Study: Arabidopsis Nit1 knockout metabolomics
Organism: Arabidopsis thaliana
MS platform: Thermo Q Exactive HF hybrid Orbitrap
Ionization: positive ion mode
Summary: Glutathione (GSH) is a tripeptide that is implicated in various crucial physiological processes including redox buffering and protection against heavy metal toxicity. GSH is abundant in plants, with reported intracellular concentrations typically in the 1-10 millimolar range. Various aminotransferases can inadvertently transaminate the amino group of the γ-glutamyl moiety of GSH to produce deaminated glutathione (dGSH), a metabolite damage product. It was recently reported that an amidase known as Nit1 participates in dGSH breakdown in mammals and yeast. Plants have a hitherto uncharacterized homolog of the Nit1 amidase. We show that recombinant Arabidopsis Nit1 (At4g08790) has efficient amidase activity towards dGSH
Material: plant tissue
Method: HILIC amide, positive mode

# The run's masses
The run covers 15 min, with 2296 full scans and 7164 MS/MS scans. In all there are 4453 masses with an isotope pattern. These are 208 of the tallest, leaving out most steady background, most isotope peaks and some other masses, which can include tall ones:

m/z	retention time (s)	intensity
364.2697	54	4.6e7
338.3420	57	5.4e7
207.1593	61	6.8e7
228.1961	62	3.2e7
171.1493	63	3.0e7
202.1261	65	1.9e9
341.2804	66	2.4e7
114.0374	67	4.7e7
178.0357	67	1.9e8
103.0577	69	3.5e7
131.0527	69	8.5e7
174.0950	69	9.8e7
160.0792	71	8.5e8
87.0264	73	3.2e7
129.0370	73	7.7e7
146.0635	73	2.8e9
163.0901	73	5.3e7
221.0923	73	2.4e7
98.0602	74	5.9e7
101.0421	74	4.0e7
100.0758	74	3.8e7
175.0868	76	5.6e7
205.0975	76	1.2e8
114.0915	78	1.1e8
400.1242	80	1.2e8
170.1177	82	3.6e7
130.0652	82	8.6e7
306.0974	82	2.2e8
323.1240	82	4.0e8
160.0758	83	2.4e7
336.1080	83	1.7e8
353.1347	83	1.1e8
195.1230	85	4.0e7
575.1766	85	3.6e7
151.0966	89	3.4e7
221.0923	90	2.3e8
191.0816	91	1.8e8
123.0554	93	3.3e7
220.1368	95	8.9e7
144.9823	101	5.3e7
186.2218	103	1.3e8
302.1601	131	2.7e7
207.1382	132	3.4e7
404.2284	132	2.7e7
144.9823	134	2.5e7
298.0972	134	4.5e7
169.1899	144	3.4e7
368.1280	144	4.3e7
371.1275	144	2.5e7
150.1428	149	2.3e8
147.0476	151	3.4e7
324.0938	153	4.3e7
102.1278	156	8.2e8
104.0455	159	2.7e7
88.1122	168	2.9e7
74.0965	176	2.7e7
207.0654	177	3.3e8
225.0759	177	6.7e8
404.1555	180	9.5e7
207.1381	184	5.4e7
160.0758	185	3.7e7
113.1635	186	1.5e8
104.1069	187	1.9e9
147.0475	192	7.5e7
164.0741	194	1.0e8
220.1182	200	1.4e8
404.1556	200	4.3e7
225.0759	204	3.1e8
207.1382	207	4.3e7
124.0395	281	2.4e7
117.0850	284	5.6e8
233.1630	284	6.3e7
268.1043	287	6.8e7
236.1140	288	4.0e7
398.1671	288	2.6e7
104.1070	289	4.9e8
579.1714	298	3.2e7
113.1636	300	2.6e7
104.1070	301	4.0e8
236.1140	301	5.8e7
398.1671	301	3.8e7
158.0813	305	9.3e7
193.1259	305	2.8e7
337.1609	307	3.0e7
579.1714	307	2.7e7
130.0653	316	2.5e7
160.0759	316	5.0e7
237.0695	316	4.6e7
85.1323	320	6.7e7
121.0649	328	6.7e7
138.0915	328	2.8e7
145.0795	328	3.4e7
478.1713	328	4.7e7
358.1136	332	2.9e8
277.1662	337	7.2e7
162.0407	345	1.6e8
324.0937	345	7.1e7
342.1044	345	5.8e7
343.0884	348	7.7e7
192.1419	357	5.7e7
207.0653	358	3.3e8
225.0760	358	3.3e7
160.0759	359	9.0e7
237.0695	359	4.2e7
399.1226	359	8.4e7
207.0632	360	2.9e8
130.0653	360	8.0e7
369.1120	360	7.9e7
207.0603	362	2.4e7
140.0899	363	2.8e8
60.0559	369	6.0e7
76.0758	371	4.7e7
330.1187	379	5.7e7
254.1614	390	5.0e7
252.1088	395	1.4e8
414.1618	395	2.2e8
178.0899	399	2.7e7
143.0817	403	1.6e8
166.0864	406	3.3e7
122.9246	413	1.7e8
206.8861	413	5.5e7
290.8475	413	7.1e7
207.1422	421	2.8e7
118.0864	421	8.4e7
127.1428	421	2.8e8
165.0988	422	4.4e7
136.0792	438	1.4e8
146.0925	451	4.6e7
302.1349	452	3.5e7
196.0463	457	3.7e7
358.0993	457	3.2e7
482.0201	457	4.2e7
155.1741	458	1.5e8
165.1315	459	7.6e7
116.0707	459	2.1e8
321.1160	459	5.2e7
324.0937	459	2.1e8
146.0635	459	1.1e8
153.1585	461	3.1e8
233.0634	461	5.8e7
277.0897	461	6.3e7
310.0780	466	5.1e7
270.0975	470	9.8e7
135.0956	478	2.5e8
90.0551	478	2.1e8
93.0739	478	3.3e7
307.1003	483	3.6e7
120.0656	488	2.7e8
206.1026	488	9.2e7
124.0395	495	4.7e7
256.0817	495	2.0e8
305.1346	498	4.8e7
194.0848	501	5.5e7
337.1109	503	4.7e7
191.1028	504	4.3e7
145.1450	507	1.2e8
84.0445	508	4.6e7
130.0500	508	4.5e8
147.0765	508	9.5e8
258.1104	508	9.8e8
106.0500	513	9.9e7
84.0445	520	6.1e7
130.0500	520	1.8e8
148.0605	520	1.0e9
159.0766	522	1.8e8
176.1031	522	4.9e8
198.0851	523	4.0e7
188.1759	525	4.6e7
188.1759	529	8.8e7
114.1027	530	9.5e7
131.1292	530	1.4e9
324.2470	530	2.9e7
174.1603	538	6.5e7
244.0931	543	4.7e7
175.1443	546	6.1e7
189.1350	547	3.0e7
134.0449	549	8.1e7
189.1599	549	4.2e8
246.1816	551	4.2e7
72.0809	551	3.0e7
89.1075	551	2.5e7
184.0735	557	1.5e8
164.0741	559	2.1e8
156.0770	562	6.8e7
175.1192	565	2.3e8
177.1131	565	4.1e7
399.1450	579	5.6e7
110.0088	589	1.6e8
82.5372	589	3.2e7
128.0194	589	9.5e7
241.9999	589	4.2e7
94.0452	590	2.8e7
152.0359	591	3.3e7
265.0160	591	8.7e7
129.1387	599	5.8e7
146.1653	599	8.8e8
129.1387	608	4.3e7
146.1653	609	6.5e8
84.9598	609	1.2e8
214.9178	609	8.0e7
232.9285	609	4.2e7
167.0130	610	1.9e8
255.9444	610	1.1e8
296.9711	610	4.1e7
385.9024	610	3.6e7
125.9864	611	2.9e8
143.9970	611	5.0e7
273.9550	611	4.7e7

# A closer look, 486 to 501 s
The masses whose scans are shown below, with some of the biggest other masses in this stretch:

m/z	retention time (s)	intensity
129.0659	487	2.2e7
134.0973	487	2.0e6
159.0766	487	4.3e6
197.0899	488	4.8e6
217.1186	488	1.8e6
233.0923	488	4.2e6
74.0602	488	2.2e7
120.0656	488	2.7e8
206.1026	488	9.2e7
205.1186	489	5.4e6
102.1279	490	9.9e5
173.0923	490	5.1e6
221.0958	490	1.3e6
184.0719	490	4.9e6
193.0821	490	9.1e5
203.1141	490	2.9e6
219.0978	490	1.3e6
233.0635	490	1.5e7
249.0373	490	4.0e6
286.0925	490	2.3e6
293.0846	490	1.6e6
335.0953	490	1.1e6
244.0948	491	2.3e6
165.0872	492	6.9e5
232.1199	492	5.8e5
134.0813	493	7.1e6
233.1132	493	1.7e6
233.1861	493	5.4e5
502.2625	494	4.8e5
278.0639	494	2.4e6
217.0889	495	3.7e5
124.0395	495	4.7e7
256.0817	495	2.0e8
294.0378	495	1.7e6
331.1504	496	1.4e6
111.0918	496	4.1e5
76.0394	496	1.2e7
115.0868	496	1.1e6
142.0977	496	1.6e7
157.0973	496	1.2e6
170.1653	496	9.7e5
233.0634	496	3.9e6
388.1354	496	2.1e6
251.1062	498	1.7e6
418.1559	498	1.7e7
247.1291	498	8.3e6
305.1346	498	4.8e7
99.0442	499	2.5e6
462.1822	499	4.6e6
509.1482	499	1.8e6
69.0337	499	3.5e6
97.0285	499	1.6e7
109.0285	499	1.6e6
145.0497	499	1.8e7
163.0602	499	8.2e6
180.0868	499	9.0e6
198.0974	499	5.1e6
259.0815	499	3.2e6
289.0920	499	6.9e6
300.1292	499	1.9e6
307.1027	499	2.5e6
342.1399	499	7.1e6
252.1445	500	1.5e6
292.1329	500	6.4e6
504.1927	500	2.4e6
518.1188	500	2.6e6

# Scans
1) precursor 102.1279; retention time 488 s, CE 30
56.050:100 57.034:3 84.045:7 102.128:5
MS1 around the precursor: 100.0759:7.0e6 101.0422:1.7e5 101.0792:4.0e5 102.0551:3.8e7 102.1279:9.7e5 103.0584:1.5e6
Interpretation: The ion is C6H16N+. The spectrum may be mixed.

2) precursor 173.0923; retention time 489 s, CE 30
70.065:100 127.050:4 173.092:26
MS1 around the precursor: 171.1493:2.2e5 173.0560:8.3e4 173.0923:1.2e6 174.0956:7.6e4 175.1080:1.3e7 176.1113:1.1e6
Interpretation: C7H13N2O3+; most likely C7H12N2O3 as [M+H]+. No structure assigned. Estimated probability 0.97. Likely class: Carboxylic acids and derivatives.
Ranked candidates for C7H12N2O3 [M+H]+:
- H-pro-gly-oh, O=C(O)CNC(=O)C1CCCN1 30%
- not listed 70%
Annotated peaks:
- 70.065 C4H8N+
- 127.050 C5H7N2O2+ (C2H6O lost)
- 173.092 precursor

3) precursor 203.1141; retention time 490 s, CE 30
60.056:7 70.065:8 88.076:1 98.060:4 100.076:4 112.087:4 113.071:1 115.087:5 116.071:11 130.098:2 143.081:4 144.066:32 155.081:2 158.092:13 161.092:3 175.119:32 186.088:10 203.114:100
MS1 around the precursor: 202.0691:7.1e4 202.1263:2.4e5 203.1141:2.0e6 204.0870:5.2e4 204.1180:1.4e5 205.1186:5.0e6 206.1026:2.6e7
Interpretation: Level 3: related to the [M+H]+ ion of C4:0 N-Acyl Arginine, CCCC(=O)NC(CCCN=C(N)N)C(=O)O, with -C3H6 (-42.0470 Da). 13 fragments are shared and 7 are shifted. Formula C7H14N4O3, [M+H]+.
Annotated peaks:
- 70.065 C4H8N+
- 88.076 C4H10NO+
- 98.060 C5H8NO+
- 100.076 C5H10NO+
- 112.087 C5H10N3+ (C2H5NO3 lost)
- 113.071 C5H9N2O+ (C2H6N2O2 lost)
- 115.087 C5H11N2O+ (C2H4N2O2 lost)
- 116.071 C5H10NO2+ (C2H5N3O lost)
- 130.098 C5H12N3O+ (C2H3NO2 lost)
- 143.081 C6H11N2O2+ (CH4N2O lost)
- 144.066 C6H10NO3+ (CH5N3 lost)
- 158.092 C6H12N3O2+ (CH3NO lost)
- 161.092 C6H13N2O3+ (CH2N2 lost)
- 175.119 C6H15N4O2+ (CO lost)
- 186.088 C7H12N3O3+ (NH3 lost)
- 203.114 precursor

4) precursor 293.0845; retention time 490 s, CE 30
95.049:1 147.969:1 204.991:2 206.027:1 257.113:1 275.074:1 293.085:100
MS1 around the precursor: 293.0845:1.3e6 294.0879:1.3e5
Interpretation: Ion formula probably C9H18NaO9+. A better scan would help confirm this.

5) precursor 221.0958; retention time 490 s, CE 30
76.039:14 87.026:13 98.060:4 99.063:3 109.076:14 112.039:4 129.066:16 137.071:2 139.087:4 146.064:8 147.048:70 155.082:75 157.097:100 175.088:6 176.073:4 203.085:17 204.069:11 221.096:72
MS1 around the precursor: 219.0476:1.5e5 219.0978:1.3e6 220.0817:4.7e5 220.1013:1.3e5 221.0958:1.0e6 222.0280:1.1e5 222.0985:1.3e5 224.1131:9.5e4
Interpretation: C8H17N2O3S+; most likely C8H16N2O3S as [M+H]+. No structure assigned. Estimated probability 0.87.
Annotated peaks:
- 76.039 C2H6NO2+
- 87.026 C4H7S+
- 109.076 C6H9N2+
- 129.066 C5H9N2O2+ (C3H8OS lost)
- 146.064 C6H12NOS+ (C2H5NO2 lost)
- 147.048 C6H11O2S+ (C2H6N2O lost)
- 155.082 C7H11N2O2+
- 157.097 C7H13N2O2+ (CH4OS lost)
- 203.085 C8H15N2O2S+ (H2O lost)
- 204.069 C8H14NO3S+ (NH3 lost)
- 221.096 precursor

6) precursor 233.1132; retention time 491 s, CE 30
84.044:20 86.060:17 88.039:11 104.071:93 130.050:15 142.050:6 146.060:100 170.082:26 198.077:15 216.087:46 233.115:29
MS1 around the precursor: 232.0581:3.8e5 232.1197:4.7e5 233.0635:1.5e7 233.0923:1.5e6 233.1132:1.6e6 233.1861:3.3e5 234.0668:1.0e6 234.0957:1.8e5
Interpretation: C9H17N2O5+; most likely C9H16N2O5 as [M+H]+. No structure assigned. Estimated probability 0.97. The spectrum may be mixed.
Ranked candidates for C9H16N2O5 [M+H]+:
- gamma-Glutamyl-GABA, NC(CCC(=O)NCCCC(=O)O)C(=O)O 34%
- not listed 66%
Annotated peaks:
- 84.044 C4H6NO+
- 86.060 C4H8NO+
- 88.039 C3H6NO2+
- 104.071 C4H10NO2+
- 130.050 C5H8NO3+
- 142.050 C6H8NO3+ (C3H9NO2 lost)
- 170.082 C8H12NO3+ (CH5NO2 lost)
- 198.077 C9H12NO4+ (H2O + NH3 lost)
- 216.087 C9H14NO5+ (NH3 lost)
- 233.115 precursor

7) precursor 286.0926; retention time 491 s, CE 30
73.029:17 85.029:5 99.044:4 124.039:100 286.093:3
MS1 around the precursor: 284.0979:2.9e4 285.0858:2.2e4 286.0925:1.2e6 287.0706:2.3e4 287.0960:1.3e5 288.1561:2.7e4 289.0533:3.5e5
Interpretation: The ion is C12H16NO7+. Estimated probability 1.00.
Ranked candidates for C12H16NO7 [M]+:
- N-Glucosylnicotinate, O=C(O)c1ccc[n+](C2OC(CO)C(O)C(O)C2O)c1 42%
- O=CC(O)C(O)C(O)C(O)C[n+]1cccc(C(=O)O)c1 (in silico) 4%
- not listed 54%
Annotated peaks:
- 73.029 C3H5O2+
- 85.029 C4H5O2+
- 124.039 C6H6NO2+
- 286.093 precursor

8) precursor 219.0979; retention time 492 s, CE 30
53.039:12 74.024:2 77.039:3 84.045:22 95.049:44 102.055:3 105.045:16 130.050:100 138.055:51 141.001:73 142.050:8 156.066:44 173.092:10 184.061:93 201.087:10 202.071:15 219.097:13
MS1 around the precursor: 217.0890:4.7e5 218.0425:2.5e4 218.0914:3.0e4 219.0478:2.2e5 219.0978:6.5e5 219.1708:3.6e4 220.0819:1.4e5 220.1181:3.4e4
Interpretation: C8H15N2O5+; most likely C8H14N2O5 as [M+H]+. No structure assigned. Estimated probability 0.98.
Annotated peaks:
- 53.039 C4H5+
- 84.045 C4H6NO+
- 95.049 C6H7O+
- 105.045 C6H5N2+
- 130.050 C5H8NO3+ (C3H7NO2 lost)
- 138.055 C7H8NO2+
- 142.050 C6H8NO3+ (C2H7NO2 lost)
- 156.066 C7H10NO3+ (CH5NO2 lost)
- 173.092 C7H13N2O3+ (CH2O2 lost)
- 184.061 C8H10NO4+ (H2O + NH3 lost)
- 201.087 C8H13N2O4+ (H2O lost)
- 202.071 C8H12NO5+ (NH3 lost)
- 219.097 precursor

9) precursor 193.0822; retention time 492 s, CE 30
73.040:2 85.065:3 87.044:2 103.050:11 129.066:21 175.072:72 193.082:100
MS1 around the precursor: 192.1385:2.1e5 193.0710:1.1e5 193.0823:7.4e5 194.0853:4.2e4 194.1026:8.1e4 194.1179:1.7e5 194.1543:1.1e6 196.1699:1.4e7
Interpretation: C6H13N2O5+; most likely C6H12N2O5 as [M+H]+. No structure assigned. Estimated probability 0.87.
Annotated peaks:
- 103.050 C3H7N2O2+ (C3H6O3 lost)
- 129.066 C5H9N2O2+ (CH2O2 + H2O lost)
- 175.072 C6H11N2O4+ (H2O lost)
- 193.082 precursor

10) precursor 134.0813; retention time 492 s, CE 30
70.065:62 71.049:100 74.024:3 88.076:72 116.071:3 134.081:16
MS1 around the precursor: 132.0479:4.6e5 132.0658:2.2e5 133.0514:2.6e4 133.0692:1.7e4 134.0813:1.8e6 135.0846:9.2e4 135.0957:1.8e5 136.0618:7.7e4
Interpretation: [M+H]+ of C5H11NO3, probably NC(CCCO)C(=O)O. Estimated probability 0.74.
Ranked candidates for C5H11NO3 [M+H]+:
- NC(CCCO)C(=O)O 74%
- not listed 26%
Annotated peaks:
- 70.065 C4H8N+ (CH2O2 + H2O lost)
- 71.049 C4H7O+ (CH5NO2 lost)
- 88.076 C4H10NO+ (CH2O2 lost)
- 134.081 precursor

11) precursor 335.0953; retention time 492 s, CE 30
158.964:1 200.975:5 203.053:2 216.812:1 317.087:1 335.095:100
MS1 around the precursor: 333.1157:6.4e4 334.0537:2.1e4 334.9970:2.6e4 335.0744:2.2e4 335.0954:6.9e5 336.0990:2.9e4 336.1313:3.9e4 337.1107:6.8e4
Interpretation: Ion formula probably C11H20NaO10+.

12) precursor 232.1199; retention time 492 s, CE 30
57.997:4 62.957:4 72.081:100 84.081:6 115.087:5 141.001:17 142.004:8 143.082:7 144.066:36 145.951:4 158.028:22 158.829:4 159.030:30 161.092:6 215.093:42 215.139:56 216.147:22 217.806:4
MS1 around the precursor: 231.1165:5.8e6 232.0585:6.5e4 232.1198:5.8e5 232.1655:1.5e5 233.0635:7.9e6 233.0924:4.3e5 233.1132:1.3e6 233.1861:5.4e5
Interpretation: Mass differences fit NH3 to 215.093. By mass alone: 144.066 C6H10NO3+, 115.087 C5H11N2O+, 84.081 C5H10N+, 72.081 C4H10N+. Formula: undetermined. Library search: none.

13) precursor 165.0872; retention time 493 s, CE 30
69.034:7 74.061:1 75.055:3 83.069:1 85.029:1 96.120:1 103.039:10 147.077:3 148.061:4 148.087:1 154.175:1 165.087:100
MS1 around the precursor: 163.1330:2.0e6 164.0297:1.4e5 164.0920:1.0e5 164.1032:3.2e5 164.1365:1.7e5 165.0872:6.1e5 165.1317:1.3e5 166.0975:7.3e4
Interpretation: C5H13N2O4+; most likely C5H12N2O4 as [M+H]+. No structure assigned. Estimated probability 0.71.
Ranked candidates for C5H12N2O4 [M+H]+:
- 2,3,4,5-tetrahydroxypentanimidamide, N=C(N)C(O)C(O)C(O)CO 10%
- 2-hydrazinyl-5-(hydroxymethyl)oxolane-3,4-diol, NNC1OC(CO)C(O)C1O 7%
- 3-amino-6-(hydroxymethyl)oxazinane-4,5-diol, NC1NOC(CO)C(O)C1O 4%
- NNC1OCC(O)C(O)C1O (in silico) 3%
- not listed 76%
Annotated peaks:
- 69.034 C4H5O+
- 75.055 C2H7N2O+ (C3H6O3 lost)
- 85.029 C4H5O2+
- 103.039 C4H7O3+ (CH6N2O lost)
- 147.077 C5H11N2O3+ (H2O lost)
- 148.061 C5H10NO4+ (NH3 lost)
- 165.087 precursor

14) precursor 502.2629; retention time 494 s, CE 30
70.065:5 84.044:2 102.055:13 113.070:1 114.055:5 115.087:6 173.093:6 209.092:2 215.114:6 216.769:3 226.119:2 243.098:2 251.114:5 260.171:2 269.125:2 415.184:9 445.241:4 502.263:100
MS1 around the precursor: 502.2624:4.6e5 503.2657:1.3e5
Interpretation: C20H36N7O8+; most likely C20H35N7O8 as [M+H]+. No structure assigned. Estimated probability 0.92.
Annotated peaks:
- 70.065 C4H8N+
- 84.044 C4H6NO+
- 102.055 C4H8NO2+
- 114.055 C5H8NO2+
- 115.087 C5H11N2O+
- 173.093 C7H13N2O3+
- 209.092 C10H13N2O3+
- 215.114 C8H15N4O3+
- 226.119 C10H16N3O3+
- 243.098 C10H15N2O5+
- 251.114 C11H15N4O3+
- 260.171 C10H22N5O3+
- 269.125 C11H17N4O4+
- 415.184 C20H25N5O5+•
- 445.241 C18H33N6O7+ (C2H3NO lost)
- 502.263 precursor

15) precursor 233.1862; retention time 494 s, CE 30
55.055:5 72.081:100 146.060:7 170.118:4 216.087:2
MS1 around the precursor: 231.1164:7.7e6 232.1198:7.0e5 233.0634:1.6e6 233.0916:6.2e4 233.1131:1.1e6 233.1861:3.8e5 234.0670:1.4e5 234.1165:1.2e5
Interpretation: Ion formula probably C11H25N2O3+. Estimated probability 0.78. The spectrum may be mixed.
Annotated peaks:
- 55.055 C4H7+
- 72.081 C4H10N+

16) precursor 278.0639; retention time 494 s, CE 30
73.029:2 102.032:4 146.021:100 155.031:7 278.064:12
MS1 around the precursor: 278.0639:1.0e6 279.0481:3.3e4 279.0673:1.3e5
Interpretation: C11H13NNaO6+; most likely C11H13NO6 as [M+Na]+. No structure assigned. Estimated probability 0.97.
Ranked candidates for C11H13NO6 [M+Na]+:
- ribosylnicotinic acid, O=C([O-])c1ccc[n+](C2OC(CO)C(O)C2O)c1 12%
- O=C(OC1OCC(O)C(O)C1O)c1ccccn1 (in silico) 11%
- O=C(OC1OC(CO)C(O)C1O)c1cccnc1 6%
- O=C([O-])c1ccc[n+](C2OCC(O)C(O)C2O)c1 6%
- not listed 65%
Annotated peaks:
- 146.021 C6H5NNaO2+
- 155.031 C5H8NaO4+
- 278.064 precursor

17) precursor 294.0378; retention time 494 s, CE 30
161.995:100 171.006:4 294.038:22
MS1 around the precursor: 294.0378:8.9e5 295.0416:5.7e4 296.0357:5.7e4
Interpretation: Comes out with scan 16, and together they fit one molecule, C11H13NO6, as [M+Na]+ there and [M+K]+ here. So this ion is probably C11H13KNO6+.
Annotated peaks:
- 161.995 C6H5KNO2+
- 294.038 precursor

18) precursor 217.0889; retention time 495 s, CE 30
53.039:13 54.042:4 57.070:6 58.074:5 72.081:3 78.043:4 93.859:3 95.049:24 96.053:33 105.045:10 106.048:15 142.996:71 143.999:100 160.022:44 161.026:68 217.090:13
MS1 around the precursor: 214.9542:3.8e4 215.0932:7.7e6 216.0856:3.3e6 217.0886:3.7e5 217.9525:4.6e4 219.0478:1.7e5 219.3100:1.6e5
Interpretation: Reads as magnesium adduct ion (MgC4H16N3O4Na+). Estimated probability 0.55.

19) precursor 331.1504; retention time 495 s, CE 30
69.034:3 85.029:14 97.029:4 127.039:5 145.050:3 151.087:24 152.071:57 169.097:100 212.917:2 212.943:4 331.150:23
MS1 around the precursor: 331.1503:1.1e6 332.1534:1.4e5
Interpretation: C14H23N2O7+; most likely C14H22N2O7 as [M+H]+. No structure assigned. Estimated probability 0.99.
Ranked candidates for C14H22N2O7 [M+H]+:
- Cc1ncc(CO)c(CN)c1OC1OC(CO)C(O)C(O)C1O 18%
- Cc1ncc(COC2OC(CO)C(O)C(O)C2O)c(CN)c1O 15%
- not listed 67%
Annotated peaks:
- 85.029 C4H5O2+
- 97.029 C5H5O2+
- 127.039 C6H7O3+
- 151.087 C8H11N2O+
- 152.071 C8H10NO2+
- 169.097 C8H13N2O2+
- 331.150 precursor

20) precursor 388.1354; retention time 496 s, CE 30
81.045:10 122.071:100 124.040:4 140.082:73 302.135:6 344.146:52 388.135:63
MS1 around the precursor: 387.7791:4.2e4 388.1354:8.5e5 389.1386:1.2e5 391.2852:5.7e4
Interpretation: C15H22N3O9+; most likely C15H21N3O9 as [M+H]+. No structure assigned. Estimated probability 0.96. Likely class: Organooxygen compounds.
Annotated peaks:
- 81.045 C4H5N2+
- 122.071 C6H8N3+
- 140.082 C6H10N3O+
- 302.135 C12H20N3O6+ (C3H2O3 lost)
- 344.146 C14H22N3O7+ (CO2 lost)
- 388.135 precursor

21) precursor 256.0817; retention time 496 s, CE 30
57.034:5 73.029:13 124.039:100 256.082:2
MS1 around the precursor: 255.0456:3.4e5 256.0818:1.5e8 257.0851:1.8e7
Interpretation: Elutes with scan 16, and the two masses fit one molecule, C11H13NO6, as [M+Na]+ there and [M+H]+ here. Going by this scan only: [M]+ of C11H14NO6, probably ribosylnicotinic acid, O=C([O-])c1ccc[n+](C2OC(CO)C(O)C2O)c1. Estimated probability 0.82. Likely class: Organooxygen compounds.
Ranked candidates for C11H13NO6 [M]+:
- ribosylnicotinic acid, O=C([O-])c1ccc[n+](C2OC(CO)C(O)C2O)c1 82%
- not listed 18%
Annotated peaks:
- 57.034 C3H5O+
- 73.029 C3H5O2+
- 124.039 C6H6NO2+
- 256.082 precursor

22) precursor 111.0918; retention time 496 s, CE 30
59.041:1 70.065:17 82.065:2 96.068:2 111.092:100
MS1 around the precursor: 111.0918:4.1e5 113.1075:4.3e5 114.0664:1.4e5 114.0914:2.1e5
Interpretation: The ion is C6H11N2+. Estimated probability 0.99.
Annotated peaks:
- 70.065 C4H8N+ (C2H3N lost)
- 82.065 C5H8N+ (CH3N lost)
- 111.092 precursor

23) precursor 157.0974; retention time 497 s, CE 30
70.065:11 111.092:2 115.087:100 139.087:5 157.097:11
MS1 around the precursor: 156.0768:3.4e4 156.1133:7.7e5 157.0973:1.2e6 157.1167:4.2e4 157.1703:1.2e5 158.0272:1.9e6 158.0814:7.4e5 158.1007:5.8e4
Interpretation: The ion is C7H13N2O2+. Estimated probability 1.00.
Annotated peaks:
- 70.065 C4H8N+ (C3H5NO2 lost)
- 115.087 C5H11N2O+ (C2H2O lost)
- 139.087 C7H11N2O+ (H2O lost)
- 157.097 precursor

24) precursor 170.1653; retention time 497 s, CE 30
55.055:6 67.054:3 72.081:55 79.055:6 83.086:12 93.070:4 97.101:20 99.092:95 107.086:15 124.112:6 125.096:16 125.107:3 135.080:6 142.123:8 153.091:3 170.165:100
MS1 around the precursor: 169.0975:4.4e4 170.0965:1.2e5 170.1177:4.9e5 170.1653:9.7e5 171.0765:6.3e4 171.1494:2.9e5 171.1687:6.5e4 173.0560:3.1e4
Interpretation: C9H20N3+; most likely C9H19N3 as [M+H]+. No structure assigned. Estimated probability 0.75.
Annotated peaks:
- 55.055 C4H7+
- 72.081 C4H10N+ (C5H10N2 lost)
- 79.055 C6H7+
- 83.086 C6H11+ (C3H9N3 lost)
- 93.070 C7H9+
- 97.101 C7H13+ (C2H7N3 lost)
- 99.092 C5H11N2+ (C4H9N lost)
- 124.112 C8H14N+ (CH6N2 lost)
- 170.165 precursor

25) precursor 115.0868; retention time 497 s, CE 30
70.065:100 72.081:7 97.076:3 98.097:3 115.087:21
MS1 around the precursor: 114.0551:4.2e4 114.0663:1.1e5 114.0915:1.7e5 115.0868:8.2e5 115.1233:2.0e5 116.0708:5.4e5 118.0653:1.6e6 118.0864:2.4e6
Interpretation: The ion is C5H11N2O+. Estimated probability 1.00.
Annotated peaks:
- 70.065 C4H8N+ (CH3NO lost)
- 72.081 C4H10N+ (HNCO lost)
- 115.087 precursor

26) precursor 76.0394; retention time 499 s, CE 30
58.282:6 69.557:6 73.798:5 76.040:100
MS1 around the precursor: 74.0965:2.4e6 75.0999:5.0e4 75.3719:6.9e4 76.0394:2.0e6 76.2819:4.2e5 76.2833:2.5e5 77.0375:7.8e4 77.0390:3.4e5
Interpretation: Ion formula probably C2H6NO2+. A better scan would help confirm this.

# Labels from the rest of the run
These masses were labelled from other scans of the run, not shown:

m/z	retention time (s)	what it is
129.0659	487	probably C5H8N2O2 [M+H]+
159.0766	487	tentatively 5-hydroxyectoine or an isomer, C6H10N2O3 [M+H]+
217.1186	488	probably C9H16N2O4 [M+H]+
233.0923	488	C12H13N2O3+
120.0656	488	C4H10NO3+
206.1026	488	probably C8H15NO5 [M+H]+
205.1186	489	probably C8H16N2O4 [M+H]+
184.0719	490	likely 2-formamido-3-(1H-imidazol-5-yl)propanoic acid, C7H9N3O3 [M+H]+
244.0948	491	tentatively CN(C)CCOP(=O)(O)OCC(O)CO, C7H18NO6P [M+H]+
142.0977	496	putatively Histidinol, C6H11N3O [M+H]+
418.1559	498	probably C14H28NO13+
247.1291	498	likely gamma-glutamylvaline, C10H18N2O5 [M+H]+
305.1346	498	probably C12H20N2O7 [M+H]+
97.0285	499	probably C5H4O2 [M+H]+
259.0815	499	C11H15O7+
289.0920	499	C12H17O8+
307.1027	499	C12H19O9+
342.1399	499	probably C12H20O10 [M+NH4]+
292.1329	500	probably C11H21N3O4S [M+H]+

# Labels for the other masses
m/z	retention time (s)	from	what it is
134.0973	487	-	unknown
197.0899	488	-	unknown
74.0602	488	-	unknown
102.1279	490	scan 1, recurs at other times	probably C6H16N+ (the spectrum may be mixed) (perhaps background, or a peak's tail)
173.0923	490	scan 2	probably C7H12N2O3 [M+H]+
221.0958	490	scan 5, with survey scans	probably an isotope peak of 219.0978, and not the ion that its scan alone suggests
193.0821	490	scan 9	probably C6H12N2O5 [M+H]+
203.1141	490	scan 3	probably C7H14N4O3 [M+H]+
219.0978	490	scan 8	probably C8H14N2O5 [M+H]+
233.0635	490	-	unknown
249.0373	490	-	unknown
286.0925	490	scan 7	C12H16NO7+
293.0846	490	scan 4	tentatively C9H18NaO9+
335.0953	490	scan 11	tentatively C11H20NaO10+
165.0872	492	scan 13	probably C5H12N2O4 [M+H]+
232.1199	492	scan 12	unknown
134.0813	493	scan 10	likely NC(CCCO)C(=O)O, C5H11NO3 [M+H]+
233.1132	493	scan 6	probably C9H16N2O5 [M+H]+ (the spectrum may be mixed)
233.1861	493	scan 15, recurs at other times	tentatively C11H25N2O3+ (the spectrum may be mixed) (perhaps background, or a peak's tail)
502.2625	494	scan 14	probably C20H35N7O8 [M+H]+
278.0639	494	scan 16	probably C11H13NO6 [M+Na]+
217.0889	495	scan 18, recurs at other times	probably a magnesium adduct ion (perhaps background, or a peak's tail)
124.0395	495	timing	probably an in-source fragment of the molecule that gives 256.0817 (likely ribosylnicotinic acid)
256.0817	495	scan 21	likely ribosylnicotinic acid, C11H14NO6 [M]+
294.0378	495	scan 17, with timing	probably [M+K]+ of the molecule that gives 278.0639 (C11H13NO6)
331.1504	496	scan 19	probably C14H22N2O7 [M+H]+
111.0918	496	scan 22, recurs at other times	C6H11N2+ (perhaps background, or a peak's tail)
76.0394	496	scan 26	tentatively C2H6NO2+
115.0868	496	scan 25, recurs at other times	C5H11N2O+ (perhaps background, or a peak's tail)
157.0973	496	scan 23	C7H13N2O2+
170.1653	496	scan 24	probably C9H19N3 [M+H]+
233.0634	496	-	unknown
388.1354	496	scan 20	probably C15H21N3O9 [M+H]+
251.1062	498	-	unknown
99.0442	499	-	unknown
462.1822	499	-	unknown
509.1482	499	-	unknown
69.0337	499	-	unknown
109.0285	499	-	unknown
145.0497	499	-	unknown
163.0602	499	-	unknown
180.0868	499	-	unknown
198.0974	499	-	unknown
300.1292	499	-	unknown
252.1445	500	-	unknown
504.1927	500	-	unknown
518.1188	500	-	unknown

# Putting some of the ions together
- At 494 s, 2 masses probably come from one molecule, C11H13NO6: 278.0639 [M+Na]+ and 294.0378 [M+K]+.
- At 495 s, 2 masses probably come from one molecule, likely ribosylnicotinic acid (C11H14NO6): 256.0817 [M]+ and 124.0395 fragment.